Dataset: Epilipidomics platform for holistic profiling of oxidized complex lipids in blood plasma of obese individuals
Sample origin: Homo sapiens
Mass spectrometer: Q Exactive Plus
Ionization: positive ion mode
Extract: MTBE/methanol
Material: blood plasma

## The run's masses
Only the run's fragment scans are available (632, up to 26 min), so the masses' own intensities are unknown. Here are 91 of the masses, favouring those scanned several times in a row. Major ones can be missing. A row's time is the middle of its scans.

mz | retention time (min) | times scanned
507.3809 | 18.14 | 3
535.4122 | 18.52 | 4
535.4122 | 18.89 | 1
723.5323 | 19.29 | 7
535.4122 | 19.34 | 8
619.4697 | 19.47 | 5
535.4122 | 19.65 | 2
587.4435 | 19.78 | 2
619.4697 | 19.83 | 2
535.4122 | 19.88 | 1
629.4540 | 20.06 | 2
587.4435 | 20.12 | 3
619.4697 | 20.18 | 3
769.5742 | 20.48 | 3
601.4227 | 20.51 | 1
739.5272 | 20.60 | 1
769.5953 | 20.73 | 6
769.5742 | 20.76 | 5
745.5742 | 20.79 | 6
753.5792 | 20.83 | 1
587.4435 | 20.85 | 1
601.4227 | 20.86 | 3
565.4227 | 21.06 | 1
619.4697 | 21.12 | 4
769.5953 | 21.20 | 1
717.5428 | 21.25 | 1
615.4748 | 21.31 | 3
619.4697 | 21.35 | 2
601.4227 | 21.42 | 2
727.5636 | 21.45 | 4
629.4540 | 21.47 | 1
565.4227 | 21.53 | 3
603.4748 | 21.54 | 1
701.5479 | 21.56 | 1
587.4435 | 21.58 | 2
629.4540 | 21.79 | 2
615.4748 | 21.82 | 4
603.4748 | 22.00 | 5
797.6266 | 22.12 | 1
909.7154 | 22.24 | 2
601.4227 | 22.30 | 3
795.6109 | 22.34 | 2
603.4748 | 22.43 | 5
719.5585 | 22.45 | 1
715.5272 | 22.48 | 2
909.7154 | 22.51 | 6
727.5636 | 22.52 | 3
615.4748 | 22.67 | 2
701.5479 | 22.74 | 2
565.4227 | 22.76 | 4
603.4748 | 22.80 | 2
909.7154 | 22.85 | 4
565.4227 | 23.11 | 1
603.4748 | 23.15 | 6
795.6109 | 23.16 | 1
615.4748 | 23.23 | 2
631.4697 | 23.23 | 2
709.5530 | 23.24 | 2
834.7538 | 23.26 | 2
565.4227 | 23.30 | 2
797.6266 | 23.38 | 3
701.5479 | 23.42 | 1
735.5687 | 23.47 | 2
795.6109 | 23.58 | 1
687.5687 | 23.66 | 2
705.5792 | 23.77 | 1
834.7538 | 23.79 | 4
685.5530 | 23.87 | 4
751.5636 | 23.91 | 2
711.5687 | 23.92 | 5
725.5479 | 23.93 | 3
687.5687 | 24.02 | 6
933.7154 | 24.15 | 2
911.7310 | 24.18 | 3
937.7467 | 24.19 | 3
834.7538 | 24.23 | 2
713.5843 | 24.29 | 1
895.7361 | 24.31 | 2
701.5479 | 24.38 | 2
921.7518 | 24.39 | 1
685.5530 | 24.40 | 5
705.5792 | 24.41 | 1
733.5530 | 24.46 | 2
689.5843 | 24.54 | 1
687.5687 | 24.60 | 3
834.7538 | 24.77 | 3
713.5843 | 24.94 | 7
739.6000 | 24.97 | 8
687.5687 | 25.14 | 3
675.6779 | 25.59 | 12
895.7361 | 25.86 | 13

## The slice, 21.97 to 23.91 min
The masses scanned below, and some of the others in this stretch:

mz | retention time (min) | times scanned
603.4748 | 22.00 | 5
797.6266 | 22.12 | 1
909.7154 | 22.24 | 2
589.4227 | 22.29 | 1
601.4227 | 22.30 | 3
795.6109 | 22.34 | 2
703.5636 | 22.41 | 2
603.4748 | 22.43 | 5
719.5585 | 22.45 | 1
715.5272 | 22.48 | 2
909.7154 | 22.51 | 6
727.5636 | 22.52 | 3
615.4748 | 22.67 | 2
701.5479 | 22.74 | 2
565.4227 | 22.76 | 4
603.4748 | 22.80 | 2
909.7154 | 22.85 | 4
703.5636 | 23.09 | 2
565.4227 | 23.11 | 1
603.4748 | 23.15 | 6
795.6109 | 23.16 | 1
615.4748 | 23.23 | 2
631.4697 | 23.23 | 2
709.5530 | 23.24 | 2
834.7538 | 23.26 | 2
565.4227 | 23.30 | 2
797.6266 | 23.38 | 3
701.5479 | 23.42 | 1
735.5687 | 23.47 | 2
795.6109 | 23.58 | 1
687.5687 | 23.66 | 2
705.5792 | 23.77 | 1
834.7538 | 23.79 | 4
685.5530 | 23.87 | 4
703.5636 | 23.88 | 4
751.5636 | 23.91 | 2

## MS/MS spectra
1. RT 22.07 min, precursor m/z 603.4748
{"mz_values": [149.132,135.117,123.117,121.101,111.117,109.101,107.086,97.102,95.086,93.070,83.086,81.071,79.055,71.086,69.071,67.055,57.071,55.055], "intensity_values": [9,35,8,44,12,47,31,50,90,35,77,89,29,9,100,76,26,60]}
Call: Fragments with one fitting formula: 123.117 C9H15+, 121.101 C9H13+, 111.117 C8H15+, 109.101 C8H13+, 107.086 C8H11+, 97.102 C7H13+, 95.086 C7H11+, 93.070 C7H9+, 83.086 C6H11+, 81.071 C6H9+, 79.055 C6H7+, 71.086 C5H11+, 69.071 C5H9+. Tentative formulas, best first: C34H68O6P+ 0.47. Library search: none.

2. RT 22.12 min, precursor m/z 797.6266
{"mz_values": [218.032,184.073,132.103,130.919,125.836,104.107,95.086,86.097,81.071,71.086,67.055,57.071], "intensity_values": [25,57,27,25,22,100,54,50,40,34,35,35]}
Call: Fragments with one fitting formula: 132.103 C6H14NO2+, 104.107 C5H14NO+, 95.086 C7H11+, 86.097 C5H12N+, 81.071 C6H9+, 71.086 C5H11+, 67.055 C5H7+. Commonly read as 104.107 (choline), though other structures fit. No confident formula. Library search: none.

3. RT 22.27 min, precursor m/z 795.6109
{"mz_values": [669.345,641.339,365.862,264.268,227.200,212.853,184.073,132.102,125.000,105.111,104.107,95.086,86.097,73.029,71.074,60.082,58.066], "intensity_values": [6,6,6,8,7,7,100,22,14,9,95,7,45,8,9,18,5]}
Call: Fragments with one fitting formula: 132.102 C6H14NO2+, 104.107 C5H14NO+, 95.086 C7H11+, 86.097 C5H12N+. Commonly read as 104.107 (choline), though other structures fit. No confident formula. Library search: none.

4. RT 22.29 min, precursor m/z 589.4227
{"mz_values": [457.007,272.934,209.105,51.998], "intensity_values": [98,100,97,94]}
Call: Tentative composition C32H62O7P+. A better scan would help confirm this.

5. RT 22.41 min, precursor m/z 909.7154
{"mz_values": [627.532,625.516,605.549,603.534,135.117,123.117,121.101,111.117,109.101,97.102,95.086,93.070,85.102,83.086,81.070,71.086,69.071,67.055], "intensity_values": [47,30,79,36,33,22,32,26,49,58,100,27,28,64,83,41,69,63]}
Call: Fragments with one fitting formula: 123.117 C9H15+, 111.117 C8H15+, 109.101 C8H13+, 97.102 C7H13+, 95.086 C7H11+, 93.070 C7H9+, 85.102 C6H13+, 83.086 C6H11+, 81.070 C6H9+, 71.086 C5H11+, 69.071 C5H9+. No confident formula. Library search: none.

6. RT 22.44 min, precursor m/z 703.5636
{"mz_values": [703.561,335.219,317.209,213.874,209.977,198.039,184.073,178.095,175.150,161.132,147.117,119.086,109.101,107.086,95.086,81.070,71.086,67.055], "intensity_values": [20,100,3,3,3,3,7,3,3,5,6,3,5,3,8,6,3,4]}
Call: Tentative composition C45H76NaO4+.

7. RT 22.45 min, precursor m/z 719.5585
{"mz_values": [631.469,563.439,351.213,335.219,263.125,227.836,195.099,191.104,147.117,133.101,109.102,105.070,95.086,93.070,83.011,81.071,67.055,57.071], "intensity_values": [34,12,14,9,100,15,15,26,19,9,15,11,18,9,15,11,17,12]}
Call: Tentative composition C45H76NaO5+.

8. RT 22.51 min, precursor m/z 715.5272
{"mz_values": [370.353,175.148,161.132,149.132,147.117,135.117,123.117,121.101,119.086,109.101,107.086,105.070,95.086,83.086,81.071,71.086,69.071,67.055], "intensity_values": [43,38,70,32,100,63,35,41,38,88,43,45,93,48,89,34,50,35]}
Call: Fragments with one fitting formula: 123.117 C9H15+, 121.101 C9H13+, 119.086 C9H11+, 109.101 C8H13+, 107.086 C8H11+, 105.070 C8H9+, 95.086 C7H11+, 83.086 C6H11+, 81.071 C6H9+. No confident formula. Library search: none.

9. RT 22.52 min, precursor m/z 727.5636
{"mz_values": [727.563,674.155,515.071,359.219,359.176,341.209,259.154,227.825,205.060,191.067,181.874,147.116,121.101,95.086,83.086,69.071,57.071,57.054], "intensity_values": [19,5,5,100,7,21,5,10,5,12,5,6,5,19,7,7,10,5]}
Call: Fragments with one fitting formula: 95.086 C7H11+, 83.086 C6H11+. No confident formula. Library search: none.

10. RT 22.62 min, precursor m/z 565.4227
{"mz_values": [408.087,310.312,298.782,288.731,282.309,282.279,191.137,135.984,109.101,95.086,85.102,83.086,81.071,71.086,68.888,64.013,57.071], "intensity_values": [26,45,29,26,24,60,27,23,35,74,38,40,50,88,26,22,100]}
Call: Fragments with one fitting formula: 109.101 C8H13+, 95.086 C7H11+, 85.102 C6H13+, 83.086 C6H11+, 81.071 C6H9+. No confident formula. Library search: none.

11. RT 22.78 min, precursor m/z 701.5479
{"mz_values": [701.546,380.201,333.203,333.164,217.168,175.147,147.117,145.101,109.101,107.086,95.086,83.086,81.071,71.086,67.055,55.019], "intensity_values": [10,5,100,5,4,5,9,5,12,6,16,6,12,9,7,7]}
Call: Tentative composition C45H74NaO4+.

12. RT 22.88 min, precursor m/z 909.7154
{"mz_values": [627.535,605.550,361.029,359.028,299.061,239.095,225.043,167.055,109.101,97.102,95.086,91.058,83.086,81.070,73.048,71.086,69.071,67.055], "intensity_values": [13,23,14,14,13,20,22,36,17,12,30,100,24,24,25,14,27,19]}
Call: Fragments with one fitting formula: 109.101 C8H13+, 97.102 C7H13+, 95.086 C7H11+, 83.086 C6H11+, 81.070 C6H9+, 71.086 C5H11+. No confident formula. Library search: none.

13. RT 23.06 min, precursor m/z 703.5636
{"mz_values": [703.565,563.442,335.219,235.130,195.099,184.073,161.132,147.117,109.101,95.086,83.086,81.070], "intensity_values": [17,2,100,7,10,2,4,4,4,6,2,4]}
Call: Tentative composition C45H76NaO4+.

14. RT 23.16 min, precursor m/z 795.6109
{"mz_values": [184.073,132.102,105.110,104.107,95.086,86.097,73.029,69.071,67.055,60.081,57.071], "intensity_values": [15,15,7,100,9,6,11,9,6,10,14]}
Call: Fragments with one fitting formula: 104.107 C5H14NO+, 95.086 C7H11+, 86.097 C5H12N+, 73.029 C3H5O2+, 60.081 C3H10N+. Commonly read as 104.107 (choline), though other structures fit. No confident formula. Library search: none.

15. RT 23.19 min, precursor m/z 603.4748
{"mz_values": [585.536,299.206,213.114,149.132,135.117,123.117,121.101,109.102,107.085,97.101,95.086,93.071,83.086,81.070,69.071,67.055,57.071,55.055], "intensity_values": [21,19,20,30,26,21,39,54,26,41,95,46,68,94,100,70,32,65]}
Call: Fragments with one fitting formula: 123.117 C9H15+, 121.101 C9H13+, 109.102 C8H13+, 97.101 C7H13+, 95.086 C7H11+, 93.071 C7H9+, 83.086 C6H11+, 81.070 C6H9+, 69.071 C5H9+. No confident formula. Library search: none.

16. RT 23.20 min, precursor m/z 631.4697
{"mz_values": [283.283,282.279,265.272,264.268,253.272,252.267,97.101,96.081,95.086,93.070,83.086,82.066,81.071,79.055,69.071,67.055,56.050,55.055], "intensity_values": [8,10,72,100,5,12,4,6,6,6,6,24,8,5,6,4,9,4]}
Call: Fragments with one fitting formula: 96.081 C6H10N+, 95.086 C7H11+, 93.070 C7H9+, 83.086 C6H11+, 82.066 C5H8N+, 81.071 C6H9+, 79.055 C6H7+, 69.071 C5H9+. No confident formula. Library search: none.

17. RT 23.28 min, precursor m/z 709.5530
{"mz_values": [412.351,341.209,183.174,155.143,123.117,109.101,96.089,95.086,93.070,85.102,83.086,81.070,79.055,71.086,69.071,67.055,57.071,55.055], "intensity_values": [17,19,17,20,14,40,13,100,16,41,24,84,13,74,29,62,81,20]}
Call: Fragments with one fitting formula: 123.117 C9H15+, 109.101 C8H13+, 95.086 C7H11+, 93.070 C7H9+, 85.102 C6H13+, 83.086 C6H11+, 81.070 C6H9+, 79.055 C6H7+, 71.086 C5H11+. No confident formula. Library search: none.

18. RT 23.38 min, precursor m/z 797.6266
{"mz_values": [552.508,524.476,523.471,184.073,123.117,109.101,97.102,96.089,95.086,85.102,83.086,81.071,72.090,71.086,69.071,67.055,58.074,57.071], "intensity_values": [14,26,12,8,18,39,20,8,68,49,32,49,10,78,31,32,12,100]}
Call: Fragments with one fitting formula: 123.117 C9H15+, 109.101 C8H13+, 97.102 C7H13+, 95.086 C7H11+, 85.102 C6H13+, 83.086 C6H11+, 81.071 C6H9+, 71.086 C5H11+, 69.071 C5H9+. No confident formula. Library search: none.

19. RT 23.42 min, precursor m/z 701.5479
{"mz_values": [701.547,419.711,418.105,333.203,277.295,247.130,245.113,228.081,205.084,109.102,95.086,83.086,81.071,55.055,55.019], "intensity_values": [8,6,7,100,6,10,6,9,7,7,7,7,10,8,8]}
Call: Fragments with one fitting formula: 109.102 C8H13+, 95.086 C7H11+, 83.086 C6H11+, 81.071 C6H9+. No confident formula. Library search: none.

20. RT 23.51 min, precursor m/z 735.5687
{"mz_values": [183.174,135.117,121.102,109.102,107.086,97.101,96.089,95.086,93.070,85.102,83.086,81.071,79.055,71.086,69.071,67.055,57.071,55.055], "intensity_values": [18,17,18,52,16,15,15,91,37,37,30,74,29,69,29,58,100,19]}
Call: Fragments with one fitting formula: 121.102 C9H13+, 109.102 C8H13+, 107.086 C8H11+, 97.101 C7H13+, 95.086 C7H11+, 93.070 C7H9+, 85.102 C6H13+, 83.086 C6H11+, 81.071 C6H9+, 79.055 C6H7+, 71.086 C5H11+, 69.071 C5H9+, 67.055 C5H7+. No confident formula. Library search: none.

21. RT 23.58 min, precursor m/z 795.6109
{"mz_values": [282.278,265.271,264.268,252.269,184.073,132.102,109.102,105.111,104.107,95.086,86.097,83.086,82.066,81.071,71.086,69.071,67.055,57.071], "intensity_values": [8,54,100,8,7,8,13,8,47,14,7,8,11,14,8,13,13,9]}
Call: Fragments with one fitting formula: 132.102 C6H14NO2+, 109.102 C8H13+, 104.107 C5H14NO+, 95.086 C7H11+, 86.097 C5H12N+, 83.086 C6H11+, 82.066 C5H8N+, 81.071 C6H9+. Commonly read as 104.107 (choline), though other structures fit. No confident formula. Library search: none.

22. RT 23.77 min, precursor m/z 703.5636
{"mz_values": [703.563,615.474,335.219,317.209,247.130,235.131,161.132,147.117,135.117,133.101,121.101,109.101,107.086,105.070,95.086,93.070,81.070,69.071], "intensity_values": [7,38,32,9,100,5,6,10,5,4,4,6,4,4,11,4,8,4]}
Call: Tentative composition C45H76NaO4+.

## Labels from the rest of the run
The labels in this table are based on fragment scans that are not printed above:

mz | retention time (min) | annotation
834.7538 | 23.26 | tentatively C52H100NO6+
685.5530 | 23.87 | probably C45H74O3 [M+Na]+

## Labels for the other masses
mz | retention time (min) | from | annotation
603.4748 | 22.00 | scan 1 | unlabelled
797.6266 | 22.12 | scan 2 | unlabelled
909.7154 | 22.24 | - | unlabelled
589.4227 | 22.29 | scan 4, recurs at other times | tentatively C32H62O7P+ (perhaps background, or a peak's tail)
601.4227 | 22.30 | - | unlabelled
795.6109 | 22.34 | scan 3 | unlabelled
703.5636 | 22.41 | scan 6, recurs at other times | tentatively C45H76NaO4+ (perhaps background, or a peak's tail)
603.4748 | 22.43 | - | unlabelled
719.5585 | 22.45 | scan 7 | tentatively C45H76NaO5+
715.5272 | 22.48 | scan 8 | unlabelled
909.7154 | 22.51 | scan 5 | unlabelled
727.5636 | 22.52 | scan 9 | unlabelled
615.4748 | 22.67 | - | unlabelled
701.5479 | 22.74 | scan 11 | tentatively C45H74NaO4+
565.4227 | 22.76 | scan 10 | unlabelled
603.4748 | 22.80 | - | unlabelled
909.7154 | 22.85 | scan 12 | unlabelled
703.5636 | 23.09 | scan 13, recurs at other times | tentatively C45H76NaO4+ (perhaps background, or a peak's tail)
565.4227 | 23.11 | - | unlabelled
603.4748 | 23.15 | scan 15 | unlabelled
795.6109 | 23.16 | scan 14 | unlabelled
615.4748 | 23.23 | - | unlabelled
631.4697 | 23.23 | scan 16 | unlabelled
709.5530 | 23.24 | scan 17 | unlabelled
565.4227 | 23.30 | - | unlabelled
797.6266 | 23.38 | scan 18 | unlabelled
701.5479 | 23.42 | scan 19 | unlabelled
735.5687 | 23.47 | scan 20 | unlabelled
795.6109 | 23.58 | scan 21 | unlabelled
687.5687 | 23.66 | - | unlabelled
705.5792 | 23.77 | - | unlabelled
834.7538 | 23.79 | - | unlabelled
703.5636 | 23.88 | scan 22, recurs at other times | tentatively C45H76NaO4+ (perhaps background, or a peak's tail)
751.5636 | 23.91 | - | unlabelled